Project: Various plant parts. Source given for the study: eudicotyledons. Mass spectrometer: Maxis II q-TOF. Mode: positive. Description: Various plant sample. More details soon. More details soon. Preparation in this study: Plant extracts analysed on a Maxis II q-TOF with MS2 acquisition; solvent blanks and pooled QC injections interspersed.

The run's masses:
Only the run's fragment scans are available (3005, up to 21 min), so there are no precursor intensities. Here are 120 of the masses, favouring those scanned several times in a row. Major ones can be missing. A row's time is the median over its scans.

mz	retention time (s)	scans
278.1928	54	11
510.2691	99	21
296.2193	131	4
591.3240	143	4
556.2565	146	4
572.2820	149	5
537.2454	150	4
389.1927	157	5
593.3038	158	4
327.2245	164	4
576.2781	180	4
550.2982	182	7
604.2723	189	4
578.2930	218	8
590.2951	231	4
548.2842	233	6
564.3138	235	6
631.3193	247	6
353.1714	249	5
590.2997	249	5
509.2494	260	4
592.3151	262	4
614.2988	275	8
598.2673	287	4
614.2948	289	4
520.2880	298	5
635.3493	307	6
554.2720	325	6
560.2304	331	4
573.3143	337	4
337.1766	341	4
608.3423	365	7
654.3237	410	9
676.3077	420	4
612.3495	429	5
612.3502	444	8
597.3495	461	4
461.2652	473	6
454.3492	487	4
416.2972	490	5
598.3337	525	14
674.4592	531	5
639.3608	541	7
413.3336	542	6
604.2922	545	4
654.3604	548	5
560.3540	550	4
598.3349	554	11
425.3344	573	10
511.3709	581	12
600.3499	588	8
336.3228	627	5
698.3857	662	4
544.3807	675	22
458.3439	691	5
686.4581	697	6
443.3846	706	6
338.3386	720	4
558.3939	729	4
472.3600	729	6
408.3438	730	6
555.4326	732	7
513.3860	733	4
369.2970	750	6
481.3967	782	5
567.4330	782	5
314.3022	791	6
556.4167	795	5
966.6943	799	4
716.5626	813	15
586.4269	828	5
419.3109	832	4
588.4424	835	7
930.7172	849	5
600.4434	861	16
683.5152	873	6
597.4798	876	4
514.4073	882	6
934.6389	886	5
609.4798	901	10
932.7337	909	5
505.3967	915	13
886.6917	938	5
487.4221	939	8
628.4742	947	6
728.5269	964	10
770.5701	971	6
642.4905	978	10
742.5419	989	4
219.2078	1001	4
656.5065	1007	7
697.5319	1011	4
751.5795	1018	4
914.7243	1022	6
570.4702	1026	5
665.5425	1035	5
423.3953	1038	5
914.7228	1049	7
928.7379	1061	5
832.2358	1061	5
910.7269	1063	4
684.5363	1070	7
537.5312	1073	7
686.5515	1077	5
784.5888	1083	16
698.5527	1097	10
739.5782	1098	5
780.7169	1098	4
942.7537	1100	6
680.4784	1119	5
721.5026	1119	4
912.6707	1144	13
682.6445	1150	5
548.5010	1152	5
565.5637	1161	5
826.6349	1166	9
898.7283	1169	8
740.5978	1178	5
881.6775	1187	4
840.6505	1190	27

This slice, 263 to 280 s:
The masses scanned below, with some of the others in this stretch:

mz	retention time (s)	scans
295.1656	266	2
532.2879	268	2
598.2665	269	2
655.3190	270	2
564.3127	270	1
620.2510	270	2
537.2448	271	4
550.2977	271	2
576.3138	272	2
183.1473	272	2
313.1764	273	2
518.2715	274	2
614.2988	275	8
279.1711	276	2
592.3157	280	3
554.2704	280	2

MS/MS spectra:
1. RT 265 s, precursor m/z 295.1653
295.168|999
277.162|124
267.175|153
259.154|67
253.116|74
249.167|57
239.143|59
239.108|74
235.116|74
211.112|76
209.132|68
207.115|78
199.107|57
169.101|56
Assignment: Composition C20H23O2+; not identified further. A better scan would help confirm this. Confidence 0.93.
Peaks:
  m/z 169.101 C13H13+
  m/z 207.115 C16H15+ loss of C4H8O2
  m/z 209.132 C16H17+ loss of C4H6O2
  m/z 211.112 C15H15O+ loss of C5H8O
  m/z 239.108 C16H15O2+ loss of C4H8
  m/z 239.143 C17H19O+ loss of C3H4O
  m/z 267.175 C19H23O+ loss of CO
  m/z 295.168 C20H23O2+ precursor

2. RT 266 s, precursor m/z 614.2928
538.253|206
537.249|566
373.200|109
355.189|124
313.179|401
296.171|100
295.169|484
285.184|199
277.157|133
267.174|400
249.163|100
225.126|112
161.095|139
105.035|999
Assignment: Likely formula C33H40O10 ([M+NH4]+, ion C33H44NO10+). Confidence 0.91.
Peaks:
  m/z 105.035 C7H5O+
  m/z 161.095 C11H13O+
  m/z 225.126 C16H17O+
  m/z 249.163 C19H21+
  m/z 267.174 C19H23O+
  m/z 277.157 C20H21O+
  m/z 285.184 C19H25O2+
  m/z 295.169 C20H23O2+
  m/z 313.179 C20H25O3+
  m/z 355.189 C22H27O4+
  m/z 373.200 C22H29O5+
  m/z 537.249 C31H37O8+ loss of C2H7NO2

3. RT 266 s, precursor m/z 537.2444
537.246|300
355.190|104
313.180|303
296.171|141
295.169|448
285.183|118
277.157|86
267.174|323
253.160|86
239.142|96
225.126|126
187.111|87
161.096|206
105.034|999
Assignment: Tentative composition C29H38NaO8+. This ion alone may not settle the call. Confidence 0.76.
Peaks:
  m/z 105.034 C7H5O+
  m/z 161.096 C11H13O+
  m/z 187.111 C13H15O+
  m/z 253.160 C18H21O+
  m/z 537.246 C29H38NaO8+ precursor

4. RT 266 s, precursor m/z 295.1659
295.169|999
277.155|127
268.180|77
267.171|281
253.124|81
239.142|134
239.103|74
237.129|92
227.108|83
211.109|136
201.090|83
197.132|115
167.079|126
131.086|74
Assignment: Tentative composition C20H23O2+. A better scan would help confirm this. Confidence 0.87.
Peaks:
  m/z 131.086 C10H11+
  m/z 197.132 C15H17+ loss of C5H6O2
  m/z 201.090 C13H13O2+ loss of C7H10
  m/z 211.109 C15H15O+ loss of C5H8O
  m/z 227.108 C15H15O2+ loss of C5H8
  m/z 237.129 C17H17O+ loss of C3H6O
  m/z 239.142 C17H19O+ loss of C3H4O
  m/z 253.124 C17H17O2+ loss of C3H6
  m/z 267.171 C19H23O+ loss of CO
  m/z 277.155 C20H21O+ loss of H2O
  m/z 295.169 C20H23O2+ precursor

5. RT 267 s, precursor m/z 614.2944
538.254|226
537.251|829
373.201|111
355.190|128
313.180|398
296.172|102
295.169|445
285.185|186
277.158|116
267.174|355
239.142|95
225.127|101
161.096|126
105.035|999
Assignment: Likely formula C33H40O10 ([M+NH4]+, ion C33H44NO10+). Confidence 0.91.
Peaks:
  m/z 105.035 C7H5O+
  m/z 161.096 C11H13O+
  m/z 225.127 C16H17O+
  m/z 239.142 C17H19O+
  m/z 267.174 C19H23O+
  m/z 277.158 C20H21O+
  m/z 285.185 C19H25O2+
  m/z 295.169 C20H23O2+
  m/z 313.180 C20H25O3+
  m/z 355.190 C22H27O4+
  m/z 373.201 C22H29O5+
  m/z 537.251 C31H37O8+ loss of C2H7NO2

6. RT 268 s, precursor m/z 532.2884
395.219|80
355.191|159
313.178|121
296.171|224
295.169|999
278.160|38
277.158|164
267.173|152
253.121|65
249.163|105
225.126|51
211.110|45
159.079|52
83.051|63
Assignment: Likely formula C29H38O8 ([M+NH4]+, ion C29H42NO8+). Confidence 0.92.
Peaks:
  m/z 159.079 C11H11O+
  m/z 211.110 C15H15O+
  m/z 225.126 C16H17O+
  m/z 249.163 C19H21+
  m/z 253.121 C17H17O2+
  m/z 267.173 C19H23O+
  m/z 277.158 C20H21O+
  m/z 295.169 C20H23O2+
  m/z 313.178 C20H25O3+
  m/z 355.191 C22H27O4+
  m/z 395.219 C25H31O4+

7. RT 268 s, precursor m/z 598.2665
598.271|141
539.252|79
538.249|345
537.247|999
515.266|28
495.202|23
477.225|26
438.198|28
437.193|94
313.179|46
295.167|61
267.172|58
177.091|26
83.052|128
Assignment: Ranked ion formulas (unconfirmed): C32H40NO10+, score 0.25.

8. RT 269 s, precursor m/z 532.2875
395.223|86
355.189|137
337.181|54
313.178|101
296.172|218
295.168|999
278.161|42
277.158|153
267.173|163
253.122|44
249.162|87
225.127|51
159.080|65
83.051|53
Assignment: Likely formula C29H38O8 ([M+NH4]+, ion C29H42NO8+). Confidence 0.92.
Peaks:
  m/z 159.080 C11H11O+
  m/z 225.127 C16H17O+
  m/z 249.162 C19H21+
  m/z 253.122 C17H17O2+
  m/z 267.173 C19H23O+
  m/z 277.158 C20H21O+
  m/z 295.168 C20H23O2+
  m/z 313.178 C20H25O3+
  m/z 355.189 C22H27O4+
  m/z 395.223 C25H31O4+

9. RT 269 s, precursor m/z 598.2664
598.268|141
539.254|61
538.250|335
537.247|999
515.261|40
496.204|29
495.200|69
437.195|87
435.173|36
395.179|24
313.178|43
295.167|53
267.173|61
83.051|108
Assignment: Ranked ion formulas (unconfirmed): C32H40NO10+, score 0.14.

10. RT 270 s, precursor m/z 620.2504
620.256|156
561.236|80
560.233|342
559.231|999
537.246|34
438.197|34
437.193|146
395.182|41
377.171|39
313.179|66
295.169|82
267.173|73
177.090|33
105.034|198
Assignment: Ranked ion formulas (unconfirmed): C34H38NO10+, score 0.15.

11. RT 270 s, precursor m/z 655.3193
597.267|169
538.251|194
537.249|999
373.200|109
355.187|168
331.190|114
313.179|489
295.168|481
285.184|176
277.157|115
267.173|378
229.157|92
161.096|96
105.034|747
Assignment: Ranked ion formulas (unconfirmed): C29H51O16+, score 0.33.

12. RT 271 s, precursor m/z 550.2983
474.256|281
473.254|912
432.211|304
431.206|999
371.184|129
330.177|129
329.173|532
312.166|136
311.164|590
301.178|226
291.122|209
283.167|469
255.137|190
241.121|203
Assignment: Likely formula C29H40O9 ([M+NH4]+, ion C29H44NO9+). Confidence 1.00. Likely class: Prenol lipids.
Peaks:
  m/z 241.121 C16H17O2+
  m/z 255.137 C17H19O2+
  m/z 283.167 C19H23O2+
  m/z 291.122 C16H19O5+
  m/z 301.178 C19H25O3+
  m/z 311.164 C20H23O3+
  m/z 329.173 C20H25O4+
  m/z 371.184 C22H27O5+
  m/z 431.206 C24H31O7+
  m/z 473.254 C27H37O7+ loss of C2H7NO2

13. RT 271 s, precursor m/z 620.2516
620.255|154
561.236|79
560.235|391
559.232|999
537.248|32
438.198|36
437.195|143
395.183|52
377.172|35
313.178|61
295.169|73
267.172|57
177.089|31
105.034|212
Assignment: Ranked ion formulas (unconfirmed): C27H42NO15+, score 0.29; C34H38NO10+, score 0.12.

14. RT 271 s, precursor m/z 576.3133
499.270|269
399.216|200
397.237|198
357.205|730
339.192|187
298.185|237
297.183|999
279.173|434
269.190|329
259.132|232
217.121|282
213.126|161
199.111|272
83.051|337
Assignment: Ranked ion formulas (unconfirmed): C24H51NO12P+, score 0.14.

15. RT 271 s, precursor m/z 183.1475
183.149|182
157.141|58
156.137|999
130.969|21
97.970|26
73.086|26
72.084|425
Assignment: Likely formula C10H18N2O ([M+H]+, ion C10H19N2O+). Confidence 0.99.
Candidates, with the chance of each:
  8% N-(1-cyano-2-methylpropyl)-3-methylbutanamide, CC(C)CC(=O)NC(C#N)C(C)C as [M+H]+
  4% Valrocemide, CCCC(CCC)C(=O)NCC(N)=O as [M+H-H2O]+
  4% N-(1-cyano-2-methylpropyl)-2,2-dimethylpropanamide, CC(C)C(C#N)NC(=O)C(C)(C)C as [M+H]+
  84% something else
Peaks:
  m/z 156.137 C9H18NO+ loss of HCN
  m/z 183.149 C10H19N2O+ precursor

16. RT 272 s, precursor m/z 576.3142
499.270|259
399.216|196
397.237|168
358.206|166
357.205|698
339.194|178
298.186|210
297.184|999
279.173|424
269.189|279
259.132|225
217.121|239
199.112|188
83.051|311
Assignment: Ranked ion formulas (unconfirmed): C24H51NO12P+, score 0.15; C31H46NO9+, score 0.08.

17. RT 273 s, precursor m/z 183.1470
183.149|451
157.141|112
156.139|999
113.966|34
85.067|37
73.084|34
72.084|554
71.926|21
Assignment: Likely formula C10H18N2O ([M+H]+, ion C10H19N2O+). A better scan would help confirm this. Confidence 0.79.
Peaks:
  m/z 156.139 C9H18NO+ loss of HCN
  m/z 183.149 C10H19N2O+ precursor

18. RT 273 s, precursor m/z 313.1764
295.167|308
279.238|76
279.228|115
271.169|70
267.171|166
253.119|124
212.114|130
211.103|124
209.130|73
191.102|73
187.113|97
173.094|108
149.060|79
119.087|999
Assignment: Tentative composition C20H25O3+. A better scan would help confirm this. Confidence 0.80.
Peaks:
  m/z 119.087 C9H11+
  m/z 149.060 C9H9O2+
  m/z 173.094 C12H13O+
  m/z 187.113 C13H15O+
  m/z 209.130 C16H17+
  m/z 253.119 C17H17O2+ loss of C3H8O
  m/z 267.171 C19H23O+ loss of CH2O2
  m/z 271.169 C18H23O2+ loss of C2H2O
  m/z 295.167 C20H23O2+ loss of H2O

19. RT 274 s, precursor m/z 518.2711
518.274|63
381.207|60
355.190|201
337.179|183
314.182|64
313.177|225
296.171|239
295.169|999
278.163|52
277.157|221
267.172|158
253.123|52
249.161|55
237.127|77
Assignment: Tentative composition C26H41NNaO8+. This ion alone may not settle the call. Confidence 0.90.
Peaks:
  m/z 253.123 C17H17O2+
  m/z 295.169 C18H24NaO2+
  m/z 337.179 C20H26NaO3+

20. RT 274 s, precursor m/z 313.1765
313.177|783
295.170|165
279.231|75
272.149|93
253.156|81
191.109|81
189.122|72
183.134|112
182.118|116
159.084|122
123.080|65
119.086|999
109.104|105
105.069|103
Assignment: Tentative composition C20H25O3+. A better scan would help confirm this. Confidence 0.65.
Peaks:
  m/z 105.069 C8H9+
  m/z 119.086 C9H11+
  m/z 123.080 C8H11O+
  m/z 253.156 C18H21O+ loss of C2H4O2
  m/z 295.170 C20H23O2+ loss of H2O
  m/z 313.177 C20H25O3+ precursor

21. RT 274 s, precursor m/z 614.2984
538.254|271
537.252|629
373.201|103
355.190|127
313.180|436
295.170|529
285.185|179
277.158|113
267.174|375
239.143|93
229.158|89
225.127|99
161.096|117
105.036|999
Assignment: Likely formula C33H40O10 ([M+NH4]+, ion C33H44NO10+). Confidence 0.91.
Peaks:
  m/z 161.096 C11H13O+
  m/z 225.127 C16H17O+
  m/z 229.158 C16H21O+
  m/z 239.143 C17H19O+
  m/z 267.174 C19H23O+
  m/z 277.158 C20H21O+
  m/z 285.185 C19H25O2+
  m/z 295.170 C20H23O2+
  m/z 313.180 C20H25O3+
  m/z 355.190 C22H27O4+
  m/z 373.201 C22H29O5+
  m/z 537.252 C31H37O8+ loss of C2H7NO2

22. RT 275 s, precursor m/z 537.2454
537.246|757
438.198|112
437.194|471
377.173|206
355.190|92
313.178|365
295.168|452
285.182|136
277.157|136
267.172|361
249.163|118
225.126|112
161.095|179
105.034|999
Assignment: Composition C31H37O8+; not identified further. Confidence 0.98.
Peaks:
  m/z 105.034 C7H5O+
  m/z 161.095 C11H13O+
  m/z 225.126 C16H17O+
  m/z 249.163 C19H21+
  m/z 267.172 C19H23O+
  m/z 277.157 C20H21O+
  m/z 285.182 C19H25O2+
  m/z 295.168 C20H23O2+
  m/z 313.178 C20H25O3+
  m/z 355.190 C22H27O4+
  m/z 377.173 C24H25O4+
  m/z 437.194 C26H29O6+
  m/z 537.246 C31H37O8+ precursor

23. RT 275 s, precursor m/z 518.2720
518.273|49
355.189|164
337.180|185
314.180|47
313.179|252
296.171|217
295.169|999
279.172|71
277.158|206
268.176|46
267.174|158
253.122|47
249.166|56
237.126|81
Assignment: Composition C26H41NNaO8+; not identified further. This ion alone may not settle the call. Confidence 0.91.
Peaks:
  m/z 249.166 C19H21+
  m/z 295.169 C18H24NaO2+
  m/z 355.189 C20H28NaO4+
  m/z 518.273 C26H41NNaO8+ precursor

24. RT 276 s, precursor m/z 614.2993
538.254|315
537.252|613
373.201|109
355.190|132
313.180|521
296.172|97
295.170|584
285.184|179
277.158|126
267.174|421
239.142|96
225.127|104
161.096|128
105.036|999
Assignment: Likely formula C33H40O10 ([M+NH4]+, ion C33H44NO10+). Confidence 0.91.
Peaks:
  m/z 161.096 C11H13O+
  m/z 225.127 C16H17O+
  m/z 239.142 C17H19O+
  m/z 267.174 C19H23O+
  m/z 277.158 C20H21O+
  m/z 285.184 C19H25O2+
  m/z 295.170 C20H23O2+
  m/z 313.180 C20H25O3+
  m/z 355.190 C22H27O4+
  m/z 373.201 C22H29O5+
  m/z 537.252 C31H37O8+ loss of C2H7NO2

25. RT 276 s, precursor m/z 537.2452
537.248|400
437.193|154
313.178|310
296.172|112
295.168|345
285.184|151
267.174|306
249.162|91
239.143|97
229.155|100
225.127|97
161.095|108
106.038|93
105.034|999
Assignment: Composition C31H37O8+; not identified further. Confidence 0.98.
Peaks:
  m/z 105.034 C7H5O+
  m/z 161.095 C11H13O+
  m/z 225.127 C16H17O+
  m/z 239.143 C17H19O+
  m/z 249.162 C19H21+
  m/z 267.174 C19H23O+
  m/z 285.184 C19H25O2+
  m/z 295.168 C20H23O2+
  m/z 313.178 C20H25O3+
  m/z 437.193 C26H29O6+
  m/z 537.248 C31H37O8+ precursor

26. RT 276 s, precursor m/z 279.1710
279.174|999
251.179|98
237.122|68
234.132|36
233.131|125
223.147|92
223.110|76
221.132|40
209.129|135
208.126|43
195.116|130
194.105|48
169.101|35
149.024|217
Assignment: Tentative composition C20H23O+. Possibly formed in the source. Confidence 0.82.
Peaks:
  m/z 169.101 C13H13+
  m/z 195.116 C15H15+ loss of C5H8O
  m/z 221.132 C17H17+ loss of C3H6O
  m/z 223.110 C16H15O+ loss of C4H8
  m/z 223.147 C17H19+ loss of C3H4O
  m/z 233.131 C18H17+ loss of C2H6O
  m/z 251.179 C19H23+ loss of CO
  m/z 279.174 C20H23O+ precursor

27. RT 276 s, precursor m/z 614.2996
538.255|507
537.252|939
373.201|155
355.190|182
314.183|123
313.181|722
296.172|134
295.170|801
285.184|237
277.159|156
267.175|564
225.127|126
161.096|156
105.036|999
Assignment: Likely formula C33H40O10 ([M+NH4]+, ion C33H44NO10+). Confidence 0.91.
Peaks:
  m/z 161.096 C11H13O+
  m/z 225.127 C16H17O+
  m/z 267.175 C19H23O+
  m/z 277.159 C20H21O+
  m/z 285.184 C19H25O2+
  m/z 295.170 C20H23O2+
  m/z 313.181 C20H25O3+
  m/z 355.190 C22H27O4+
  m/z 373.201 C22H29O5+
  m/z 537.252 C31H37O8+ loss of C2H7NO2

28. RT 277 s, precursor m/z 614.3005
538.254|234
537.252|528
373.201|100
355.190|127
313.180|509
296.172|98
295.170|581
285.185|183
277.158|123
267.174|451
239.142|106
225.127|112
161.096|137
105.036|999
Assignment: Likely formula C33H40O10 ([M+NH4]+, ion C33H44NO10+). Confidence 0.91.
Peaks:
  m/z 161.096 C11H13O+
  m/z 225.127 C16H17O+
  m/z 239.142 C17H19O+
  m/z 267.174 C19H23O+
  m/z 277.158 C20H21O+
  m/z 285.185 C19H25O2+
  m/z 295.170 C20H23O2+
  m/z 313.180 C20H25O3+
  m/z 355.190 C22H27O4+
  m/z 373.201 C22H29O5+
  m/z 537.252 C31H37O8+ loss of C2H7NO2

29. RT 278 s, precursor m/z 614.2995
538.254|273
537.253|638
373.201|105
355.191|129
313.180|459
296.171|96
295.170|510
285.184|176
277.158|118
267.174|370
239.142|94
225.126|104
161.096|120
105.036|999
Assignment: Composition C31H45NNaO10+; not identified further. This ion alone may not settle the call. Confidence 0.92.
Peaks:
  m/z 161.096 C11H13O+
  m/z 295.170 C20H23O2+

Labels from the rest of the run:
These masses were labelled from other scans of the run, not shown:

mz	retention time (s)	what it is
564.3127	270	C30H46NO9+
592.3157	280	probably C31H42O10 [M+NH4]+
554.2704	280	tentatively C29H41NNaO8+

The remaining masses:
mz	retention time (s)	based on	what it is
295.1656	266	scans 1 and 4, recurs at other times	probably C20H23O2+ (perhaps background, or a peak's tail)
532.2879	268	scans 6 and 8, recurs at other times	probably C29H38O8 [M+NH4]+ (perhaps background, or a peak's tail)
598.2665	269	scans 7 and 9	unlabelled
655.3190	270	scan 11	unlabelled
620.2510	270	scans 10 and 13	unlabelled
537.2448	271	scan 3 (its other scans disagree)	tentatively C29H38NaO8+
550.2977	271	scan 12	probably C29H40O9 [M+NH4]+
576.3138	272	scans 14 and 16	unlabelled
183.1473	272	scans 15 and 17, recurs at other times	probably C10H18N2O [M+H]+ (perhaps background, or a peak's tail)
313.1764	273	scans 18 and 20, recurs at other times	tentatively C20H25O3+ (perhaps background, or a peak's tail)
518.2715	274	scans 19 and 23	tentatively C26H41NNaO8+
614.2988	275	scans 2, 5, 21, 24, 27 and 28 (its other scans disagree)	probably C33H40O10 [M+NH4]+
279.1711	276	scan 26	tentatively C20H23O+